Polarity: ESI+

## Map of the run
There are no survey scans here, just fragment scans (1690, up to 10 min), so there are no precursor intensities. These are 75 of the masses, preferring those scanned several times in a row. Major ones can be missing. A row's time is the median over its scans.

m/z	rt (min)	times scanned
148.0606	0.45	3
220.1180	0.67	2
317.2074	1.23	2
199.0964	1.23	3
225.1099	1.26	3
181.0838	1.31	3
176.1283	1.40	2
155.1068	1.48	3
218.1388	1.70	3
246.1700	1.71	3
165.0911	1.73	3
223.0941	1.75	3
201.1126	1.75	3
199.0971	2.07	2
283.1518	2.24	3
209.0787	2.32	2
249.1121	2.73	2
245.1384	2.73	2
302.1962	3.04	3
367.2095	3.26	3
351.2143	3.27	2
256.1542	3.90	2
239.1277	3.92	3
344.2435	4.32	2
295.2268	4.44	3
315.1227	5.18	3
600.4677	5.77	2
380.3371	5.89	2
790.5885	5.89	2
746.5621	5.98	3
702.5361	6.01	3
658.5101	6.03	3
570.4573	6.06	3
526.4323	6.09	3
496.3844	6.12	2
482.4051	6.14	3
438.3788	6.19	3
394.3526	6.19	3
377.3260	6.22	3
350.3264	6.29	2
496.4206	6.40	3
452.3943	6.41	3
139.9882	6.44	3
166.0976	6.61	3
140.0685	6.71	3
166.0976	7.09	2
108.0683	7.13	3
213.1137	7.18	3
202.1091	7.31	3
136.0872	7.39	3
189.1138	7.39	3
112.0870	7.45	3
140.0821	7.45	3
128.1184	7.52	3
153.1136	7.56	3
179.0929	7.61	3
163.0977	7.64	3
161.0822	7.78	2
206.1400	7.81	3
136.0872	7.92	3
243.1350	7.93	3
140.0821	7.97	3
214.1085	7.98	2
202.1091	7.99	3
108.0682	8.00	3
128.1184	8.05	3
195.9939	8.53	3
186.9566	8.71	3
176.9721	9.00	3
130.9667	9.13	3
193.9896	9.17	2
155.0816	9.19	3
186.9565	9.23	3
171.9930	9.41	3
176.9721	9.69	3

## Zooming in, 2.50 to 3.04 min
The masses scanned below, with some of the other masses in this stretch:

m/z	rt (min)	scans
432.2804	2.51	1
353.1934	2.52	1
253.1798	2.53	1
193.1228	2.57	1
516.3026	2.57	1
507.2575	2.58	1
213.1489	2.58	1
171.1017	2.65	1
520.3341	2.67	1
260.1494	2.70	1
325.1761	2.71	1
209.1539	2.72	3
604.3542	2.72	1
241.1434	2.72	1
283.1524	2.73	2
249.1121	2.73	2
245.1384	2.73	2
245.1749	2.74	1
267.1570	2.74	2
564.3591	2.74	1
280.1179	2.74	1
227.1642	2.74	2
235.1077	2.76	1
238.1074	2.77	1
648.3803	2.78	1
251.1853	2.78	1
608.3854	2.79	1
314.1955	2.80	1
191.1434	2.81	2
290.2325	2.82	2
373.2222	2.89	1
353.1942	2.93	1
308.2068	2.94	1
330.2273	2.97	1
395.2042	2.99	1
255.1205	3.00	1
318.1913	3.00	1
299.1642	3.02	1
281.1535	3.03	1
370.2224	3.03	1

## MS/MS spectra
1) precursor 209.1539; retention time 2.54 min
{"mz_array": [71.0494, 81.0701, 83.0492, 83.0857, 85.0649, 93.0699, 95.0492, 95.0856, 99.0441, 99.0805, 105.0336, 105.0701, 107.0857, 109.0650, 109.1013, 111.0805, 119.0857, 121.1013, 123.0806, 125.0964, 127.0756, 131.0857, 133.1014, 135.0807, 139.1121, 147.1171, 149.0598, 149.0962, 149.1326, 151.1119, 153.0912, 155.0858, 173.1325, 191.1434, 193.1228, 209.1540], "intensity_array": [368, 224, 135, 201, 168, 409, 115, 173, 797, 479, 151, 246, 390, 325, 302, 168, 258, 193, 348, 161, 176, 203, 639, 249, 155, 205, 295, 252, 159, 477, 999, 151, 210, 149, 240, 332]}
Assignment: Composition C13H21O2+; not identified further.
Annotated peaks: 71.0494 = C4H7O+ (loss of C9H14O); 81.0701 = C6H9+ (loss of C7H12O2); 83.0492 = C5H7O+ (loss of C8H14O); 83.0857 = C6H11+ (loss of C7H10O2); 85.0649 = C5H9O+ (loss of C8H12O); 93.0699 = C7H9+ (loss of C6H12O2); 95.0492 = C6H7O+ (loss of C7H14O); 95.0856 = C7H11+ (loss of C6H10O2); 99.0441 = C5H7O2+ (loss of C8H14); 99.0805 = C6H11O+ (loss of C7H10O); 105.0336 = C7H5O+; 105.0701 = C8H9+ (loss of C5H12O2); 107.0857 = C8H11+ (loss of C5H10O2); 109.0650 = C7H9O+ (loss of C6H12O); 109.1013 = C8H13+ (loss of C5H8O2); 111.0805 = C7H11O+ (loss of C6H10O); 119.0857 = C9H11+ (loss of C4H10O2); 121.1013 = C9H13+ (loss of C4H8O2); 123.0806 = C8H11O+ (loss of C5H10O); 125.0964 = C8H13O+ (loss of C5H8O); 127.0756 = C7H11O2+ (loss of C6H10); 131.0857 = C10H11+; 133.1014 = C10H13+ (loss of C3H8O2); 135.0807 = C9H11O+ (loss of C4H10O); 139.1121 = C9H15O+ (loss of C4H6O); 147.1171 = C11H15+ (loss of C2H6O2); 149.0962 = C10H13O+ (loss of C3H8O); 149.1326 = C11H17+ (loss of C2H4O2); 151.1119 = C10H15O+ (loss of C3H6O); 153.0912 = C9H13O2+ (loss of C4H8); 173.1325 = C13H17+ (loss of 2 H2O); 191.1434 = C13H19O+ (loss of H2O); 193.1228 = C12H17O2+ (loss of CH4); 209.1540 = C13H21O2+ (precursor)

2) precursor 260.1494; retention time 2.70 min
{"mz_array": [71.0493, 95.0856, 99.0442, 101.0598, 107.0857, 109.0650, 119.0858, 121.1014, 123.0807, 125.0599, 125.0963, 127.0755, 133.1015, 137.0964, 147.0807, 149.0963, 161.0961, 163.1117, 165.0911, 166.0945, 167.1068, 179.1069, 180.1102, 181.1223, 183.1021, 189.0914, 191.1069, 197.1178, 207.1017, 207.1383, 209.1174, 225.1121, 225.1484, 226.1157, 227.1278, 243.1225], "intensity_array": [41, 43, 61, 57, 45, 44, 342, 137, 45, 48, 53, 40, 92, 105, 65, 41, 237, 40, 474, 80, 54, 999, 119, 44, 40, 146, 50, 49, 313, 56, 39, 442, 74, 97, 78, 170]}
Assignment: Composition C12H22NO5+; not identified further.
Annotated peaks: 71.0493 = C4H7O+ (loss of C8H15NO4); 95.0856 = C7H11+ (loss of C5H11NO5); 99.0442 = C5H7O2+ (loss of C7H15NO3); 101.0598 = C5H9O2+ (loss of C7H13NO3); 107.0857 = C8H11+ (loss of C4H11NO5); 109.0650 = C7H9O+ (loss of C5H13NO4); 119.0858 = C9H11+; 121.1014 = C9H13+ (loss of C3H9NO5); 123.0807 = C8H11O+ (loss of C4H11NO4); 125.0599 = C7H9O2+ (loss of C5H13NO3); 125.0963 = C8H13O+ (loss of C4H9NO4); 133.1015 = C10H13+; 137.0964 = C9H13O+ (loss of C3H9NO4); 147.0807 = C10H11O+; 149.0963 = C10H13O+; 161.0961 = C11H13O+; 163.1117 = C11H15O+; 165.0911 = C10H13O2+; 167.1068 = C10H15O2+ (loss of C2H7NO3); 179.1069 = C11H15O2+; 181.1223 = C11H17O2+ (loss of CH5NO3); 189.0914 = C12H13O2+; 197.1178 = C11H17O3+ (loss of CH5NO2); 207.1017 = C12H15O3+ (loss of 2 H2O + NH3); 225.1121 = C12H17O4+ (loss of H2O + NH3); 243.1225 = C12H19O5+ (loss of NH3)

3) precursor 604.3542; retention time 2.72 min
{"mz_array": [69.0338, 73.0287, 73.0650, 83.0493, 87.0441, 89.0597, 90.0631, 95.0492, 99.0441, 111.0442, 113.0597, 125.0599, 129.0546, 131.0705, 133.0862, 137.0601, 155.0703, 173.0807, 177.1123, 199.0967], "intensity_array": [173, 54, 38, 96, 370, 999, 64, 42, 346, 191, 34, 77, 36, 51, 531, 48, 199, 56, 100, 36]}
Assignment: Ion C26H54NO14+, likely [M+NH4]+ of C26H50O14; structure open.
Annotated peaks: 69.0338 = C4H5O+; 73.0287 = C3H5O2+; 83.0493 = C5H7O+; 87.0441 = C4H7O2+; 89.0597 = C4H9O2+; 95.0492 = C6H7O+; 99.0441 = C5H7O2+; 111.0442 = C6H7O2+; 125.0599 = C7H9O2+; 131.0705 = C6H11O3+; 133.0862 = C6H13O3+; 137.0601 = C8H9O2+; 155.0703 = C8H11O3+; 173.0807 = C8H13O4+; 177.1123 = C8H17O4+

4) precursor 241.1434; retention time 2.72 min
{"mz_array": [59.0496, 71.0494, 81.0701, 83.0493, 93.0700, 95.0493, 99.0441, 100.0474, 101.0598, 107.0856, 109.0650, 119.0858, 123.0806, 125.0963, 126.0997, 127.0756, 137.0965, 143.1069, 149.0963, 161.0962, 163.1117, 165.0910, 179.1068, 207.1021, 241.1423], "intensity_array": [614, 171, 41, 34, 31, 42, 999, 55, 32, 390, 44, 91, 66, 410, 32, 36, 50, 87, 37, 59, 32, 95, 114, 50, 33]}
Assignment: Composition C13H21O4+; not identified further.
Annotated peaks: 59.0496 = C3H7O+ (loss of C10H14O3); 71.0494 = C4H7O+ (loss of C9H14O3); 81.0701 = C6H9+ (loss of C7H12O4); 95.0493 = C6H7O+ (loss of C7H14O3); 99.0441 = C5H7O2+ (loss of C8H14O2); 107.0856 = C8H11+ (loss of C5H10O4); 109.0650 = C7H9O+ (loss of C6H12O3); 119.0858 = C9H11+ (loss of C4H10O4); 123.0806 = C8H11O+ (loss of C5H10O3); 125.0963 = C8H13O+ (loss of C5H8O3); 137.0965 = C9H13O+ (loss of C4H8O3); 143.1069 = C8H15O2+ (loss of C5H6O2); 161.0962 = C11H13O+; 165.0910 = C10H13O2+ (loss of C3H8O2); 179.1068 = C11H15O2+ (loss of C2H6O2); 207.1021 = C12H15O3+; 241.1423 = C13H21O4+ (precursor)

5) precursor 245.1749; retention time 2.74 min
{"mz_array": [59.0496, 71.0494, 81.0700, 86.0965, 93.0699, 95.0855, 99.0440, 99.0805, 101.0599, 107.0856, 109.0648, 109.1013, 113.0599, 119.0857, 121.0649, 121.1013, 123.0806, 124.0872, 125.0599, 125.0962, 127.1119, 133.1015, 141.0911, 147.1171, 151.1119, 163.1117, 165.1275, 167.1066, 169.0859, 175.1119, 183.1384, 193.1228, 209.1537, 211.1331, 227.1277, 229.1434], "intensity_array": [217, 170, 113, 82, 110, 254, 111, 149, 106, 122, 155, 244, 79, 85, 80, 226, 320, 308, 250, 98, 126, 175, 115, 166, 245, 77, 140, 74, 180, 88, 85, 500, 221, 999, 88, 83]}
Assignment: Ion C13H25O4+, likely [M+H]+ of C13H24O4; structure open.
Annotated peaks: 59.0496 = C3H7O+ (loss of C10H18O3); 71.0494 = C4H7O+ (loss of C9H18O3); 81.0700 = C6H9+ (loss of C7H16O4); 93.0699 = C7H9+; 95.0855 = C7H11+ (loss of C6H14O4); 99.0440 = C5H7O2+ (loss of C8H18O2); 99.0805 = C6H11O+ (loss of C7H14O3); 101.0599 = C5H9O2+ (loss of C8H16O2); 107.0856 = C8H11+; 109.0648 = C7H9O+; 109.1013 = C8H13+ (loss of C5H12O4); 113.0599 = C6H9O2+ (loss of C7H16O2); 119.0857 = C9H11+; 121.0649 = C8H9O+; 121.1013 = C9H13+; 123.0806 = C8H11O+; 125.0599 = C7H9O2+; 125.0962 = C8H13O+ (loss of C5H12O3); 127.1119 = C8H15O+ (loss of C5H10O3); 133.1015 = C10H13+; 141.0911 = C8H13O2+ (loss of C5H12O2); 147.1171 = C11H15+; 151.1119 = C10H15O+; 163.1117 = C11H15O+; 165.1275 = C11H17O+; 167.1066 = C10H15O2+; 175.1119 = C12H15O+; 183.1384 = C11H19O2+ (loss of C2H6O2); 193.1228 = C12H17O2+; 209.1537 = C13H21O2+ (loss of 2 H2O); 211.1331 = C12H19O3+; 229.1434 = C12H21O4+ (loss of CH4)

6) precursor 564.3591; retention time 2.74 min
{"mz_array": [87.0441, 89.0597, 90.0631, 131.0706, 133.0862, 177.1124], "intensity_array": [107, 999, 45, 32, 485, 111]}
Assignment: [M+NH4]+, C24H50O13, OCCOCCOCCOCCOCCOCCOCCOCCOCCOCCOCCOCCO, dodecaethylene glycol [level 2]. Compound class: Organooxygen compounds.
Annotated peaks: 87.0441 = C4H7O2+; 89.0597 = C4H9O2+ (piece *CCOCCO); 131.0706 = C6H11O3+; 133.0862 = C6H13O3+ (piece *CCOCCOCCO); 177.1124 = C8H17O4+ (piece *CCOCCOCCOCCO)

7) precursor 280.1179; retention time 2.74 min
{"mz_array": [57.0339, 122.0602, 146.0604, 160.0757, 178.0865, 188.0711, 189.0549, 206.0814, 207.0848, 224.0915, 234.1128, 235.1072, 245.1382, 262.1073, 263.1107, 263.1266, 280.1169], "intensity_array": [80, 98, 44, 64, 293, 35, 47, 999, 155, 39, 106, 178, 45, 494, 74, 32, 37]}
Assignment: Ion C14H18NO5+, likely [M+H]+ of C14H17NO5; structure open.
Annotated peaks: 57.0339 = C3H5O+; 122.0602 = C7H8NO+ (loss of C7H10O4); 146.0604 = C9H8NO+ (loss of C5H10O4); 160.0757 = C10H10NO+ (loss of C4H8O4); 178.0865 = C10H12NO2+ (loss of C4H6O3); 189.0549 = C11H9O3+ (loss of C3H9NO2); 206.0814 = C11H12NO3+ (loss of C3H6O2); 234.1128 = C13H16NO3+ (loss of CH2O2); 262.1073 = C14H16NO4+ (loss of H2O); 280.1169 = C14H18NO5+ (precursor)

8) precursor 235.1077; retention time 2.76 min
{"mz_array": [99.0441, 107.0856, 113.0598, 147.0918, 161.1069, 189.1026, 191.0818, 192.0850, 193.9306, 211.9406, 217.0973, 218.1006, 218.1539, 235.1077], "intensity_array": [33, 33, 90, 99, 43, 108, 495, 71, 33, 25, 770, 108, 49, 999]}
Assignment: Composition C12H15N2O3+; not identified further.
Annotated peaks: 99.0441 = C5H7O2+ (loss of C7H8N2O); 107.0856 = C8H11+ (loss of C4H4N2O3); 113.0598 = C6H9O2+ (loss of C6H6N2O); 147.0918 = C9H11N2+ (loss of C3H4O3); 161.1069 = C10H13N2+ (loss of C2H2O3); 189.1026 = C11H13N2O+ (loss of CH2O2); 191.0818 = C10H11N2O2+ (loss of C2H4O); 217.0973 = C12H13N2O2+ (loss of H2O); 235.1077 = C12H15N2O3+ (precursor)

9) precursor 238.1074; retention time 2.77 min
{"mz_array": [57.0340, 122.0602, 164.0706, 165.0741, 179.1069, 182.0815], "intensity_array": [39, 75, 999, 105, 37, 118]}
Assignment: Composition C12H16NO4+; not identified further.
Annotated peaks: 122.0602 = C7H8NO+ (loss of C5H8O3); 164.0706 = C9H10NO2+ (loss of C3H6O2); 182.0815 = C9H12NO3+ (loss of C3H4O)

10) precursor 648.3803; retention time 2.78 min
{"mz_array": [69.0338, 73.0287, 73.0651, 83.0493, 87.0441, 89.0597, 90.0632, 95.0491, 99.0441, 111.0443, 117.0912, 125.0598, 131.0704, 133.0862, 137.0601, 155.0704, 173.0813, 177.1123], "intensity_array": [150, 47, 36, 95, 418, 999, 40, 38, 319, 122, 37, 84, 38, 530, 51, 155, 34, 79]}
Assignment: Ion C28H58NO15+, likely [M+NH4]+ of C28H54O15; structure open.
Structure candidates for C28H54O15 [M+NH4]+, most likely first: OCCOCCOCCOCCOCCOCCOC1COC2C(OCCOCCOCCOCCOCCO)COC12 (in silico) 14%; none of these 86%
Annotated peaks: 69.0338 = C4H5O+; 73.0287 = C3H5O2+; 83.0493 = C5H7O+; 87.0441 = C4H7O2+; 89.0597 = C4H9O2+; 99.0441 = C5H7O2+; 111.0443 = C6H7O2+; 125.0598 = C7H9O2+; 133.0862 = C6H13O3+; 137.0601 = C8H9O2+; 155.0704 = C8H11O3+; 177.1123 = C8H17O4+

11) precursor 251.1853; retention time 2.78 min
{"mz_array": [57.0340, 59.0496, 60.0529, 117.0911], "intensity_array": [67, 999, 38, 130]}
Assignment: Ion C12H27O5+, likely [M+H]+ of C12H26O5; structure open. Class: Organooxygen compounds.
Structure candidates for C12H26O5 [M+H]+, most likely first: Tetrapropylene glycol, CC(O)COC(C)COC(C)COC(C)CO 48%; CC(O)COCC(C)OC(C)COCC(C)O 5%; 1-[2-[2-(2-hydroxypropoxy)propoxy]propoxy]propan-2-ol, CC(O)COCC(C)OCC(C)OCC(C)O 4%; CC(O)COC(C)COCC(C)OCC(C)O 4%; none of these 39%
Annotated peaks: 57.0340 = C3H5O+; 59.0496 = C3H7O+ (loss of C9H20O4); 117.0911 = C6H13O2+ (loss of C6H14O3)

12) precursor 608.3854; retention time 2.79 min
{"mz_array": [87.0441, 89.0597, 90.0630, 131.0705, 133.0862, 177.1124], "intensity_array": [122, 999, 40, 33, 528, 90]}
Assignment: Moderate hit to HO-PEG13-OH, OCCOCCOCCOCCOCCOCCOCCOCCOCCOCCOCCOCCOCCO; C26H54O14 as [M+NH4]+. The formula is firmer than the structure.
Annotated peaks: 87.0441 = C4H7O2+; 89.0597 = C4H9O2+; 133.0862 = C6H13O3+; 177.1124 = C8H17O4+

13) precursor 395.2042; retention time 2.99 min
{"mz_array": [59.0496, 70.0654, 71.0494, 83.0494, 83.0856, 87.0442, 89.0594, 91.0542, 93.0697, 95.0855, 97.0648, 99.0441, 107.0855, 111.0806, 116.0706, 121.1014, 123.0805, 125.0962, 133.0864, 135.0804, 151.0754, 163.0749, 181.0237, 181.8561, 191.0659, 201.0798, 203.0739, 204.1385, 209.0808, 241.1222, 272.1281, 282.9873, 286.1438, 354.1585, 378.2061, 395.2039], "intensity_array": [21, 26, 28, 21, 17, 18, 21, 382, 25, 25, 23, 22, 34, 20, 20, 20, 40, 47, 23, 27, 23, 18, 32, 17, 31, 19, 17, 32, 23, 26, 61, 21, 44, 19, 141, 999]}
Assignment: Ion C19H32NaO7+, likely [M+Na]+ of C19H32O7; structure open. This ion alone may not settle the call.
Annotated peaks: 59.0496 = C3H7O+; 71.0494 = C4H7O+; 83.0494 = C5H7O+; 83.0856 = C6H11+; 87.0442 = C4H7O2+; 89.0594 = C4H9O2+; 91.0542 = C7H7+; 93.0697 = C7H9+; 95.0855 = C7H11+; 97.0648 = C6H9O+; 99.0441 = C5H7O2+; 107.0855 = C8H11+; 111.0806 = C7H11O+; 121.1014 = C9H13+; 123.0805 = C8H11O+; 125.0962 = C8H13O+; 133.0864 = C6H13O3+; 135.0804 = C9H11O+; 151.0754 = C9H11O2+; 163.0749 = C10H11O2+; 209.0808 = C11H13O4+; 241.1222 = C16H17O2+; 395.2039 = C19H32NaO7+ (precursor)

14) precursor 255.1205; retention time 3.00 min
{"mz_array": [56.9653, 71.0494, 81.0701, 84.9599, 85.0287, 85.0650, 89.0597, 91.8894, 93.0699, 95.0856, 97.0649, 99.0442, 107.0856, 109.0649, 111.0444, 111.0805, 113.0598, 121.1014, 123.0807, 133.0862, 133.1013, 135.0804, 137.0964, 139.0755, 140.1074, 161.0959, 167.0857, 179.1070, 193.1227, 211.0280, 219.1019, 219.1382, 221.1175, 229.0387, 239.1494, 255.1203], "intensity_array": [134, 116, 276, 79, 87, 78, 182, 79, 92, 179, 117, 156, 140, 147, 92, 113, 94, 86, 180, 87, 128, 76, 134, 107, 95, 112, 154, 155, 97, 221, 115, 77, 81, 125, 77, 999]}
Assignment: Ion formula probably C11H20NaO5+. A better scan would help confirm this.
Annotated peaks: 71.0494 = C4H7O+ (loss of C7H13NaO4); 81.0701 = C6H9+ (loss of C5H11NaO5); 85.0287 = C4H5O2+ (loss of C7H15NaO3); 85.0650 = C5H9O+ (loss of C6H11NaO4); 89.0597 = C4H9O2+ (loss of C7H11NaO3); 93.0699 = C7H9+; 95.0856 = C7H11+ (loss of C4H9NaO5); 97.0649 = C6H9O+ (loss of C5H11NaO4); 99.0442 = C5H7O2+ (loss of C6H13NaO3); 107.0856 = C8H11+; 109.0649 = C7H9O+; 111.0444 = C6H7O2+; 111.0805 = C7H11O+ (loss of C4H9NaO4); 113.0598 = C6H9O2+ (loss of C5H11NaO3); 121.1014 = C9H13+; 123.0807 = C8H11O+; 133.0862 = C6H13O3+ (loss of C5H7NaO2); 133.1013 = C10H13+; 135.0804 = C9H11O+; 137.0964 = C9H13O+; 139.0755 = C8H11O2+; 161.0959 = C11H13O+; 179.1070 = C11H15O2+; 255.1203 = C11H20NaO5+ (precursor)

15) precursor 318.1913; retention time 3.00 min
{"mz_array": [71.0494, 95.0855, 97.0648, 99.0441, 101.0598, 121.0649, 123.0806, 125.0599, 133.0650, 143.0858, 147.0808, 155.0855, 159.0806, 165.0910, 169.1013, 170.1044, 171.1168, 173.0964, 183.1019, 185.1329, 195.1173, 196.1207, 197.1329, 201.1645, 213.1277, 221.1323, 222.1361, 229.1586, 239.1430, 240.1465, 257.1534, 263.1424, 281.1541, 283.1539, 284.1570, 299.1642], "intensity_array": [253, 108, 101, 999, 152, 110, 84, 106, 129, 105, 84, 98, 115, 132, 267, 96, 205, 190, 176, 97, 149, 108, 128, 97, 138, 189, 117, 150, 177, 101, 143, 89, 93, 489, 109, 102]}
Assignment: Ion formula probably C15H28NO6+.
Annotated peaks: 71.0494 = C4H7O+; 95.0855 = C7H11+; 97.0648 = C6H9O+; 99.0441 = C5H7O2+; 101.0598 = C5H9O2+; 121.0649 = C8H9O+; 123.0806 = C8H11O+ (loss of C7H17NO5); 125.0599 = C7H9O2+ (loss of C8H19NO4); 133.0650 = C9H9O+; 143.0858 = C11H11+; 147.0808 = C10H11O+; 155.0855 = C12H11+; 159.0806 = C11H11O+; 165.0910 = C10H13O2+; 169.1013 = C13H13+; 171.1168 = C13H15+; 173.0964 = C12H13O+; 183.1019 = C10H15O3+ (loss of C5H13NO3); 185.1329 = C14H17+; 283.1539 = C15H23O5+ (loss of H2O + NH3)

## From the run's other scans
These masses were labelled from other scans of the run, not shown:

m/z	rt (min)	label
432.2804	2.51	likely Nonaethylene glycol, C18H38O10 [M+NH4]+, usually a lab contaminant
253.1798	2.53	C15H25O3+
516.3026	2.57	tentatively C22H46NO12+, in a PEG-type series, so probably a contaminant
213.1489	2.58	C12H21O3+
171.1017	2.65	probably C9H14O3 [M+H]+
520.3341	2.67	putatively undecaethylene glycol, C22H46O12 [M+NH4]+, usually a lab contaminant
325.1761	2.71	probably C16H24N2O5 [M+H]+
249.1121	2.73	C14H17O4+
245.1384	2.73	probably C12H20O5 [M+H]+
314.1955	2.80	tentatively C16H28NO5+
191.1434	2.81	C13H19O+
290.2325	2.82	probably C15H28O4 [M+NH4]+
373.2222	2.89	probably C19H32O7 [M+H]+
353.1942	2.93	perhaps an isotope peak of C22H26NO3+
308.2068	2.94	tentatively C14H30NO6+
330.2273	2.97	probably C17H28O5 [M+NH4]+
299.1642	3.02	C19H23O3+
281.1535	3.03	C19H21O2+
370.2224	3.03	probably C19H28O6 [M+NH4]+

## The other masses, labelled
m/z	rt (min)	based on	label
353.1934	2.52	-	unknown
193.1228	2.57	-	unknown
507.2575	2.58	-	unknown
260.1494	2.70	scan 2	C12H22NO5+
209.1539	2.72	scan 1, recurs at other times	C13H21O2+ (perhaps background, or a peak's tail)
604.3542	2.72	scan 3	probably C26H50O14 [M+NH4]+, in a PEG-type series, so probably a contaminant
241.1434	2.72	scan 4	C13H21O4+
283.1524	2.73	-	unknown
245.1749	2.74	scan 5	probably C13H24O4 [M+H]+
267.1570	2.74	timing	probably [M+Na]+ of the molecule that gives 245.1749 (C13H24O4)
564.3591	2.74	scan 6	putatively dodecaethylene glycol, C24H50O13 [M+NH4]+, usually a lab contaminant
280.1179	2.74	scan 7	probably C14H17NO5 [M+H]+
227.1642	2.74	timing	probably [M+H-H2O]+ of the molecule that gives 245.1749 (C13H24O4)
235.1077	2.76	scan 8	C12H15N2O3+
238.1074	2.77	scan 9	C12H16NO4+
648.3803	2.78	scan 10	probably C28H54O15 [M+NH4]+, in a PEG-type series, so probably a contaminant
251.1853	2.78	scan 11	probably C12H26O5 [M+H]+
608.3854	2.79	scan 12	tentatively HO-PEG13-OH or an isomer, C26H54O14 [M+NH4]+, usually a lab contaminant
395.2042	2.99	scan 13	probably C19H32O7 [M+Na]+
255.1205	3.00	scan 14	tentatively C11H20NaO5+
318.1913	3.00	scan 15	tentatively C15H28NO6+

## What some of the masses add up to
- At 2.74 min, 3 masses probably come from one molecule, C13H24O4: 245.1749 [M+H]+, 267.1570 [M+Na]+ and 227.1642 [M+H-H2O]+.